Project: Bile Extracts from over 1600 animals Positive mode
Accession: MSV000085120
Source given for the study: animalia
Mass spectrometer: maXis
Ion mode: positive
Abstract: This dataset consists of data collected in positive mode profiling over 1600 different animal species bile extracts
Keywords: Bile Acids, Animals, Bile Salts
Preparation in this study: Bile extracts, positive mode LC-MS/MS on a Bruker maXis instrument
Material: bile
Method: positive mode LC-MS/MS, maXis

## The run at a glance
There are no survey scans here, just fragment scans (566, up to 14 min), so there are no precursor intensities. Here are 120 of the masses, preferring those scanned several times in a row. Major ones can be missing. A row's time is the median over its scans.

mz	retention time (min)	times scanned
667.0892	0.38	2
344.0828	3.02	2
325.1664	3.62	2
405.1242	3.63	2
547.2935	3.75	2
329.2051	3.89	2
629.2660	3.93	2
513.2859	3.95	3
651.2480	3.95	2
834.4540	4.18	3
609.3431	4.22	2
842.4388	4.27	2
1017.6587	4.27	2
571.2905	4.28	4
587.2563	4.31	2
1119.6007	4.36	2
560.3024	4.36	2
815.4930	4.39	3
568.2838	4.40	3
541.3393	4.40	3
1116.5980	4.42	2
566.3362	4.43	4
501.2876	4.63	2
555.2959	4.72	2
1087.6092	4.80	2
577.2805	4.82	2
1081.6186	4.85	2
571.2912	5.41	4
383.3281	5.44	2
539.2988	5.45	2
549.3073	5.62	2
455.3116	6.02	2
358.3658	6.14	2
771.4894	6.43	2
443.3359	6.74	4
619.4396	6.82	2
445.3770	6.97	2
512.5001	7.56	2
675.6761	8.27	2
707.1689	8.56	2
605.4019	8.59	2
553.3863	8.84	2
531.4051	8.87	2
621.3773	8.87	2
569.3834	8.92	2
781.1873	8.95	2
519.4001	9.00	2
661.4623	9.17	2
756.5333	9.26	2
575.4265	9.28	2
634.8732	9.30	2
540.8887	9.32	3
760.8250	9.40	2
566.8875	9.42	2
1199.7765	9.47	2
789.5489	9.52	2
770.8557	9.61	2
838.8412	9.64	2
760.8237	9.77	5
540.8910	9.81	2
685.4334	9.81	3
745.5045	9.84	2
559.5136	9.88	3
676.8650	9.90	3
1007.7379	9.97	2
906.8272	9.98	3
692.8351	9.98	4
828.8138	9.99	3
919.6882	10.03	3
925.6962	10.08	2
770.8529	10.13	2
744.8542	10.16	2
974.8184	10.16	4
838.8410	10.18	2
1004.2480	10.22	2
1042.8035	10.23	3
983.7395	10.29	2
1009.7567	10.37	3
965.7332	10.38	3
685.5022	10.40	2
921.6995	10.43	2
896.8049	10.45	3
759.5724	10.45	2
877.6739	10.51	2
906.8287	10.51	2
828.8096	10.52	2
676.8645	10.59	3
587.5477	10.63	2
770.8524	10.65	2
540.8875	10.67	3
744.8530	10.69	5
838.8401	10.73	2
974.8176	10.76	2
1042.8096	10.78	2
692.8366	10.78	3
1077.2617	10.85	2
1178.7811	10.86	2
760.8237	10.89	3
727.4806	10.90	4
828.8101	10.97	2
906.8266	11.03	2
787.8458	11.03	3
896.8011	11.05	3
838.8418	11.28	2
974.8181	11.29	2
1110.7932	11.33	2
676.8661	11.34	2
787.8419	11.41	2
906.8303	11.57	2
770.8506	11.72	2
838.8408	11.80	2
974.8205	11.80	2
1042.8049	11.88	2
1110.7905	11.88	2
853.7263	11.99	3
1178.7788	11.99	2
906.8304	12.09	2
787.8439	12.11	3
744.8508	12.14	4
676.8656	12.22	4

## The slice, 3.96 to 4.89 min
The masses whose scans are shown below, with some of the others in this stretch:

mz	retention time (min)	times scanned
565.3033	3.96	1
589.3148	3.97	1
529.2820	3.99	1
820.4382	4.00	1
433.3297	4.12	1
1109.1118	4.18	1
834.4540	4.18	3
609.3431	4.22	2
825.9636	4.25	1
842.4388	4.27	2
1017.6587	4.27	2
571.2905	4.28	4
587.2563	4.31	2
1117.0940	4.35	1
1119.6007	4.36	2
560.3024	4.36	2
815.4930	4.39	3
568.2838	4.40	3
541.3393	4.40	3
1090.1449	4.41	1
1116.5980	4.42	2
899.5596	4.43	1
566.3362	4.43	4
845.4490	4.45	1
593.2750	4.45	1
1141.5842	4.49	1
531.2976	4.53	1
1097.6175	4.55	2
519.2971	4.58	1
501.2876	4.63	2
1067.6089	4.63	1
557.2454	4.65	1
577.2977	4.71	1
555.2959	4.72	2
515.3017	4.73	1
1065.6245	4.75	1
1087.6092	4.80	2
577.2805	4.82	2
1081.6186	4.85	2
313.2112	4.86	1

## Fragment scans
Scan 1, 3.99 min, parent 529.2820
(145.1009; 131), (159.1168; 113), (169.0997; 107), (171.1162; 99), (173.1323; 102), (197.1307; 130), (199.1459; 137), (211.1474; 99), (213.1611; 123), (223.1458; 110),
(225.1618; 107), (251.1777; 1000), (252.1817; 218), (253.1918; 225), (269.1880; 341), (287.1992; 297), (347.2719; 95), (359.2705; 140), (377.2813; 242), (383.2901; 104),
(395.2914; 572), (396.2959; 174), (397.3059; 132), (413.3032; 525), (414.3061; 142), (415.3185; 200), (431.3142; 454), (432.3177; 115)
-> Ion formula probably C27H45O8S+. (p = 0.54). Class: Steroids and steroid derivatives.
Peaks: 145.1009 C11H13+; 159.1168 C12H15+; 169.0997 C13H13+; 171.1162 C13H15+; 173.1323 C13H17+; 197.1307 C15H17+; 199.1459 C15H19+; 211.1474 C16H19+; 223.1458 C17H19+; 225.1618 C17H21+; 251.1777 C19H23+; 269.1880 C19H25O+; 287.1992 C19H27O2+; 347.2719 C26H35+; 383.2901 C26H39O2+; 431.3142 C27H43O4+

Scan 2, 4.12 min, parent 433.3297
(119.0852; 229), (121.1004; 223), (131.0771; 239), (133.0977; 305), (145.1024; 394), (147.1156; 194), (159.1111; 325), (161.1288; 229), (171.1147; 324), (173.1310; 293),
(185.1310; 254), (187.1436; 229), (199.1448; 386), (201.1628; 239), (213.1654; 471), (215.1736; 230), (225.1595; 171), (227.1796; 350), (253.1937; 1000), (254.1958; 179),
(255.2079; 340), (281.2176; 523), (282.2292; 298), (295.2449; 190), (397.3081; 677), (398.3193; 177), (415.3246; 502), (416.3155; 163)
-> Ion formula C27H45O4+; adduct and structure open. A better scan would help confirm this. Much of the strong signal is not assigned to this ion.

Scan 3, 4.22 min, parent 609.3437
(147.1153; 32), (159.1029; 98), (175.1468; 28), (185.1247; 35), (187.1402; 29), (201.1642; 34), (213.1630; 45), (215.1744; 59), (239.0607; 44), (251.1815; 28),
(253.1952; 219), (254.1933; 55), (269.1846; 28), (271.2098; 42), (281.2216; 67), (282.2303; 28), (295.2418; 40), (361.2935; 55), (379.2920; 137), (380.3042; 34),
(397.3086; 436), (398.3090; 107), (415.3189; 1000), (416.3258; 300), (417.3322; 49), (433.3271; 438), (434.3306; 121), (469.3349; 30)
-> Ion formula probably C32H50NO10+. (p = 0.72) Class: Steroids and steroid derivatives. The selected precursor is its M+1 isotope peak.

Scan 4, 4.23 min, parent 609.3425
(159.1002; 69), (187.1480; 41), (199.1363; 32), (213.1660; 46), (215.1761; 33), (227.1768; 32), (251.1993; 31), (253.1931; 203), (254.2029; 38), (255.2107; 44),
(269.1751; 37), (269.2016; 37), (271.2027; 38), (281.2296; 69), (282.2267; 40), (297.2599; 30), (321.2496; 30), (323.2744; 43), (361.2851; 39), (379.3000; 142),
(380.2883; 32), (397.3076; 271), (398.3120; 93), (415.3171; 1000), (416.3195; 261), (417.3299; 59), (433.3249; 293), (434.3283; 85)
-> Ion formula probably C32H50NO10+. (p = 0.73) Class: Steroids and steroid derivatives. The selected precursor is its M+1 isotope peak.

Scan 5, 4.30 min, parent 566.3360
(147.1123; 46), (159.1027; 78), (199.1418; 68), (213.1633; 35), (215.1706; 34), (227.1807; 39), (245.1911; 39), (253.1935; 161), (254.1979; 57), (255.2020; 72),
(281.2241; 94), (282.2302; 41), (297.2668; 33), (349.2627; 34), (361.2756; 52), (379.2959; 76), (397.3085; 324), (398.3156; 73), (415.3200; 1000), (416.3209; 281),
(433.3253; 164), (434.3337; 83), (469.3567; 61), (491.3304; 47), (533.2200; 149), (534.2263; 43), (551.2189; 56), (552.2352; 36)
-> [M+NH4]+ of C27H48O9S; a weak lead is 5beta-scymnol sulfate, CC(CCC(O)C(CO)COS(=O)(=O)O)C1CCC2C3C(O)CC4CC(O)CCC4(C)C3CC(O)C12C or something close to it. (p = 0.51). Class: Steroids and steroid derivatives.
Ranked candidates for C27H48O9S [M+NH4]+: 5beta-scymnol sulfate, CC(CCC(O)C(CO)COS(=O)(=O)O)C1CCC2C3C(O)CC4CC(O)CCC4(C)C3CC(O)C12C, p=0.18; not listed, p=0.82
Peaks: 159.1027 C8H15O3+; 253.1935 C19H25+; 281.2241 C21H29+; 361.2756 C20H41O3S+; 415.3200 C24H47O3S+

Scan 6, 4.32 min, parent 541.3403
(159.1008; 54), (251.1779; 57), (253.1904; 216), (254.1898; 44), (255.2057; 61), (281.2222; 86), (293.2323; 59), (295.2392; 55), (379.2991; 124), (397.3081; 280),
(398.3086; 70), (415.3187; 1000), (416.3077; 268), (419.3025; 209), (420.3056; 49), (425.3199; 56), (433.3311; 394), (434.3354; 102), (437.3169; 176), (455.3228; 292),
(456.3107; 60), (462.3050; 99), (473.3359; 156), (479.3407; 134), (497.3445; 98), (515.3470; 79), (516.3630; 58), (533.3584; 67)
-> Ion formula probably C29H50NO6S+. The selected precursor is its M+1 isotope peak. (p = 0.83)

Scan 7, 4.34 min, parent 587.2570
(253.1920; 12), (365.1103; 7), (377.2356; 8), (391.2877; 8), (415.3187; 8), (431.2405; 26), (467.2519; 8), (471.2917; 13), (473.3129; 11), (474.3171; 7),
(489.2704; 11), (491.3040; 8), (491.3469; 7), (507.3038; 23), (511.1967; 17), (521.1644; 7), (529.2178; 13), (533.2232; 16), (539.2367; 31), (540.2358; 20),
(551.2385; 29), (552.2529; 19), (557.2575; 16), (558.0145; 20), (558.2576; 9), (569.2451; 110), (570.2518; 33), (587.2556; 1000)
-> Neutral losses: H2O to 569.2451, 2 H2O to 551.2385, 3 H2O to 533.2232, SO3 to 507.3038.

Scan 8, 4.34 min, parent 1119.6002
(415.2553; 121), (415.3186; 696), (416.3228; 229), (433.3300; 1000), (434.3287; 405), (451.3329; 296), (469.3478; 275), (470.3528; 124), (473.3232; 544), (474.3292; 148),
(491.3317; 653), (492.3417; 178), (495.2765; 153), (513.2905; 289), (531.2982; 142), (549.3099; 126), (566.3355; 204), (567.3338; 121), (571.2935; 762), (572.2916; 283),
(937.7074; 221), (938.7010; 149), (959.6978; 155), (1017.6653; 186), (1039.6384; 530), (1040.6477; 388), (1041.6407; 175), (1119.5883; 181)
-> Appears at about the same time as scan 5, and the two masses fit one molecule, C27H48O9S, as [M+NH4]+ there and [2M+Na]+ here. That would make the ion C54H96NaO18S2+.
Peaks: 415.2553 C18H39O10+; 1039.6384 C54H96NaO15S+; 1119.5883 C54H96NaO18S2+ precursor

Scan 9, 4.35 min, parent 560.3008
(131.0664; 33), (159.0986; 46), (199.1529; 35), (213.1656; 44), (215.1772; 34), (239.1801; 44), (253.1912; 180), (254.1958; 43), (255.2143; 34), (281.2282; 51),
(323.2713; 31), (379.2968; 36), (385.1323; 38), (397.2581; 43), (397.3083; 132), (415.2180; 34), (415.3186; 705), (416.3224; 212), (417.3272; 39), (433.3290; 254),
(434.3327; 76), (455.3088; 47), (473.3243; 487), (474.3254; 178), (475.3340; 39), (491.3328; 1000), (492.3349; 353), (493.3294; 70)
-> Ion formula probably C29H47NNaO6S+. Another ion of the same compound would help confirm this. (p = 0.82).
Peaks: 213.1656 C13H25S+; 455.3088 C27H44NaO4+; 491.3328 C29H47O6+

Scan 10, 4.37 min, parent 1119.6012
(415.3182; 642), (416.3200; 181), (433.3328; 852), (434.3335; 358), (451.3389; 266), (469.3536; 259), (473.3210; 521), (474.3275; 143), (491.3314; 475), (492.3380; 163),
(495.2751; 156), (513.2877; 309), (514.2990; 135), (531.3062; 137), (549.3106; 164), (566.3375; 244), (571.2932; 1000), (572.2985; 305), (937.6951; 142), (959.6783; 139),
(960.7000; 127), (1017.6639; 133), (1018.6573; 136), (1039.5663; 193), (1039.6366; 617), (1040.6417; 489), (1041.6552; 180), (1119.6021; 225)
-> Elutes with scan 5, and the two masses fit one molecule, C27H48O9S, as [M+NH4]+ there and [2M+Na]+ here. So this ion is probably C54H96NaO18S2+.
Peaks: 1039.6366 C54H96NaO15S+; 1119.6021 C54H96NaO18S2+ precursor

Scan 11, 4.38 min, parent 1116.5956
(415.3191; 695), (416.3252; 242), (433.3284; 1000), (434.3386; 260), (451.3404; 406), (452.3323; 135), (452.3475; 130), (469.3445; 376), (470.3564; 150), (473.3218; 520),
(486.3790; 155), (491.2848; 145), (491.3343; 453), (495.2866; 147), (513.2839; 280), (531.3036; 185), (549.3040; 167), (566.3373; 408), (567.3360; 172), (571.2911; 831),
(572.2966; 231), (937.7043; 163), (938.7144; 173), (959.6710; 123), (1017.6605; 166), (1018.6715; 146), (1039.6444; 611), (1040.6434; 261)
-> Ion formula probably C58H95NNaO14S2+. Another ion of the same compound would help confirm this. (p = 0.74).
Peaks: 1040.6434 C57H95NNaO12S+

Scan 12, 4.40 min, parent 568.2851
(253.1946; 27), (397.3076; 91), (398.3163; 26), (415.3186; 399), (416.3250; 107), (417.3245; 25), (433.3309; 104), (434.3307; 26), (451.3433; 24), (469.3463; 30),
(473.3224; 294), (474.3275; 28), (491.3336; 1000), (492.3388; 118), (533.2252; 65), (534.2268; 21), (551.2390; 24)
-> Ion formula probably C27H47NNaO8S+. A better scan would help confirm this. Much of the strong signal is not assigned to this ion.

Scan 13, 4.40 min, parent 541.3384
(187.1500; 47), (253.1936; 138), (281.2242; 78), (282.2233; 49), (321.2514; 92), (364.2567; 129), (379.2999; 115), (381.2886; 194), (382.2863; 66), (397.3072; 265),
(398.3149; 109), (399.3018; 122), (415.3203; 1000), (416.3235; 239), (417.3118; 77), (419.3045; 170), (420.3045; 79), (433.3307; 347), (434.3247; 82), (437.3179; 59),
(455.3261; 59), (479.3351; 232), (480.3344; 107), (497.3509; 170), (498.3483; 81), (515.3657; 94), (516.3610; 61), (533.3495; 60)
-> Ion formula probably C29H50NO6S+. The selected precursor is its M+1 isotope peak. (p = 0.80)

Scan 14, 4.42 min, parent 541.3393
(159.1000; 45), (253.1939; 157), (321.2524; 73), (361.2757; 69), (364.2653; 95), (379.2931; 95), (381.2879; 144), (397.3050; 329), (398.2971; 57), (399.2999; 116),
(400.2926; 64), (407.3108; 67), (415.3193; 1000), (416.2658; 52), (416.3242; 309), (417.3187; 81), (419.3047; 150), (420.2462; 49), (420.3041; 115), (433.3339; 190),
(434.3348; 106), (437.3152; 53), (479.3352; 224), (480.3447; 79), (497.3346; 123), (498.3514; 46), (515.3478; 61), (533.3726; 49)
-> Ion formula probably C29H50NO6S+. The selected precursor is its M+1 isotope peak. (p = 0.77)

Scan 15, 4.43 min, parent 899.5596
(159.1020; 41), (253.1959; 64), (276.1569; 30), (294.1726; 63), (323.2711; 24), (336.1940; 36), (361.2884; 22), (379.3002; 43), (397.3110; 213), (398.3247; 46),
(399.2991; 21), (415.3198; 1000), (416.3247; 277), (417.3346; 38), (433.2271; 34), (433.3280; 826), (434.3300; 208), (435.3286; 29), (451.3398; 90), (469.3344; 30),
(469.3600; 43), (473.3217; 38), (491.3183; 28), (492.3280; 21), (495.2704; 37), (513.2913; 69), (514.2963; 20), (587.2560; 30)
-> Ion formula probably C42H84NaO18+. Another ion of the same compound would help confirm this. (p = 0.74).
Peaks: 159.1020 C8H15O3+; 253.1959 C19H25+; 397.3110 C27H41O2+; 513.2913 C23H45O12+

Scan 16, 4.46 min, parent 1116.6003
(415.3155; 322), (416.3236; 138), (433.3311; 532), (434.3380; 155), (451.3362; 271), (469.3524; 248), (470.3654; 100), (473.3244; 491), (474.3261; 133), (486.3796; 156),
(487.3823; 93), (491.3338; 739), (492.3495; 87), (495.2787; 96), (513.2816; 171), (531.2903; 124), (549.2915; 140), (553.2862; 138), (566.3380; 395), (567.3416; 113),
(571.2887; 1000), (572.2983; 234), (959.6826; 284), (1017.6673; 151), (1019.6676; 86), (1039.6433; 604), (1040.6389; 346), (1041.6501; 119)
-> Ion formula probably C58H95NNaO14S2+. Another ion of the same compound would help confirm this. (p = 0.76).
Peaks: 415.3155 C25H44NaO3+; 487.3823 C28H55O4S+; 959.6826 C56H95O12+; 1040.6389 C57H95NNaO12S+

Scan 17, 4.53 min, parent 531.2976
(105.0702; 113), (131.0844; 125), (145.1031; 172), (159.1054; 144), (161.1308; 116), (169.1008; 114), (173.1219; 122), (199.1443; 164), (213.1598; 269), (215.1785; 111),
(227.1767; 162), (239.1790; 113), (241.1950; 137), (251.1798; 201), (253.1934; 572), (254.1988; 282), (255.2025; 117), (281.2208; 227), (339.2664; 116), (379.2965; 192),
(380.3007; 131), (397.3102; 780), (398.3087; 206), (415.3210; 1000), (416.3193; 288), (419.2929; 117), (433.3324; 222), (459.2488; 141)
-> Ion formula C27H47O8S+; adduct and structure open. (p = 0.96). Class: Steroids and steroid derivatives. A better scan would help confirm this.
Peaks: 105.0702 C8H9+; 131.0844 C10H11+; 145.1031 C8H17S+; 161.1308 C12H17+; 169.1008 C13H13+; 215.1785 C16H23+; 239.1790 C18H23+; 241.1950 C18H25+; 251.1798 C19H23+; 253.1934 C19H25+; 339.2664 C24H35O+; 397.3102 C24H45O2S+; 415.3210 C24H47O3S+; 433.3324 C27H45O4+

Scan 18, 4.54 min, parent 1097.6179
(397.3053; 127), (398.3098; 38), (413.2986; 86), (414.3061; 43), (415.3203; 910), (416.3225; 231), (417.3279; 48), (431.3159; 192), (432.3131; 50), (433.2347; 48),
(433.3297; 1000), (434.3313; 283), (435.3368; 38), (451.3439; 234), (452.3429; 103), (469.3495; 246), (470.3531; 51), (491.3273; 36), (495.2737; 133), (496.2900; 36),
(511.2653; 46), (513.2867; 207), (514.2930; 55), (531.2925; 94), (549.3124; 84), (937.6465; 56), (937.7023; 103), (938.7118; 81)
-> Ion formula probably C54H97O18S2+. (p = 0.69).
Peaks: 433.2347 C28H33O4+

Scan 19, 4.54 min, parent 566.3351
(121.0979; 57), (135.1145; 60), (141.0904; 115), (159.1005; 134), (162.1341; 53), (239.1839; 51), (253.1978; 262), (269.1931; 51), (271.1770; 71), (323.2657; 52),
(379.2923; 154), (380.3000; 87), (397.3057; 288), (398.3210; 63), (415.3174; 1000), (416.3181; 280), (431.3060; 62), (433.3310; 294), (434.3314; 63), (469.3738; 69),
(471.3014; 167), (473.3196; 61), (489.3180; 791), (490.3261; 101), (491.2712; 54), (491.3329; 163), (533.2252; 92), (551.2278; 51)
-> Ion formula C27H52NO9S+; adduct and structure open. Another ion of the same compound would help confirm this.

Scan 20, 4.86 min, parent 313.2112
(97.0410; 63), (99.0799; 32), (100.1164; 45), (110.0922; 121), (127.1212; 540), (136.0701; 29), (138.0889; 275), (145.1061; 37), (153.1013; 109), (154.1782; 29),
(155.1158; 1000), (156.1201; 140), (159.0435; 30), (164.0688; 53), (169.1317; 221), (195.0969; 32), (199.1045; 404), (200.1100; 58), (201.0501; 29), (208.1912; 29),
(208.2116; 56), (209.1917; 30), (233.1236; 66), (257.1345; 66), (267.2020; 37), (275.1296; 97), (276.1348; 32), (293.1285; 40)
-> Low-mass fragments fit 127.1212 C7H15N2+, 97.0410 C4H5N2O+.

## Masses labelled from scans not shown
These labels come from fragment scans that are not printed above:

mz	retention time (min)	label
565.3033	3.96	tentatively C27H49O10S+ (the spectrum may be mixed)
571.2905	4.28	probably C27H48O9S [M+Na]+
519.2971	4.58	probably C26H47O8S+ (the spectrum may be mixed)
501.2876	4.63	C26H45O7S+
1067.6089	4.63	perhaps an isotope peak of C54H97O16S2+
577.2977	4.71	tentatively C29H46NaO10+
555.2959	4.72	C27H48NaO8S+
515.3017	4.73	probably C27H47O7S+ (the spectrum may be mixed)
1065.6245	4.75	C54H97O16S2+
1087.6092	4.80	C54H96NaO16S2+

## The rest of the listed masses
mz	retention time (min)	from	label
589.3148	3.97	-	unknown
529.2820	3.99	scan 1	tentatively C27H45O8S+
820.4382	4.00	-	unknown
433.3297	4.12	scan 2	probably C27H45O4+ (the spectrum may be mixed)
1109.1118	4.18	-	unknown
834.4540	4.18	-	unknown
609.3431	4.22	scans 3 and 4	perhaps an isotope peak of C32H50NO10+
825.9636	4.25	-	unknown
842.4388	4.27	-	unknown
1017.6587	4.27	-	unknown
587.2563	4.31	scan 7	unknown
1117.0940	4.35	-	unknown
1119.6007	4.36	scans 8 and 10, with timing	probably [2M+Na]+ of the molecule that gives 566.3362 (tentatively 5beta-scymnol sulfate or an isomer)
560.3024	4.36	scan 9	tentatively C29H47NNaO6S+
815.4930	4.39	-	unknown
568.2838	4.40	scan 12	tentatively C27H47NNaO8S+ (the spectrum may be mixed)
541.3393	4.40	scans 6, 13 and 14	perhaps an isotope peak of C29H50NO6S+
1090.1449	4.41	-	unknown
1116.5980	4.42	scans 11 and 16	tentatively C58H95NNaO14S2+
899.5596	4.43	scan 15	tentatively C42H84NaO18+
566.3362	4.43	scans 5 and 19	tentatively 5beta-scymnol sulfate or an isomer, C27H48O9S [M+NH4]+
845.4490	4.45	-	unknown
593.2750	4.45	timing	probably [M+2Na-H]+ of the molecule that gives 566.3362 (tentatively 5beta-scymnol sulfate or an isomer)
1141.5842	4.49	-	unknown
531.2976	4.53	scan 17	probably C27H47O8S+
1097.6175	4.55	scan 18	tentatively C54H97O18S2+
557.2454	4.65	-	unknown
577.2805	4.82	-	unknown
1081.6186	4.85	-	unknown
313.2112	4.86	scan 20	unknown

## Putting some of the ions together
- At 4.43 min, 3 masses probably come from one molecule, tentatively 5beta-scymnol sulfate or an isomer (C27H48O9S): 566.3362 [M+NH4]+, 593.2750 [M+2Na-H]+ and 1119.6007 [2M+Na]+.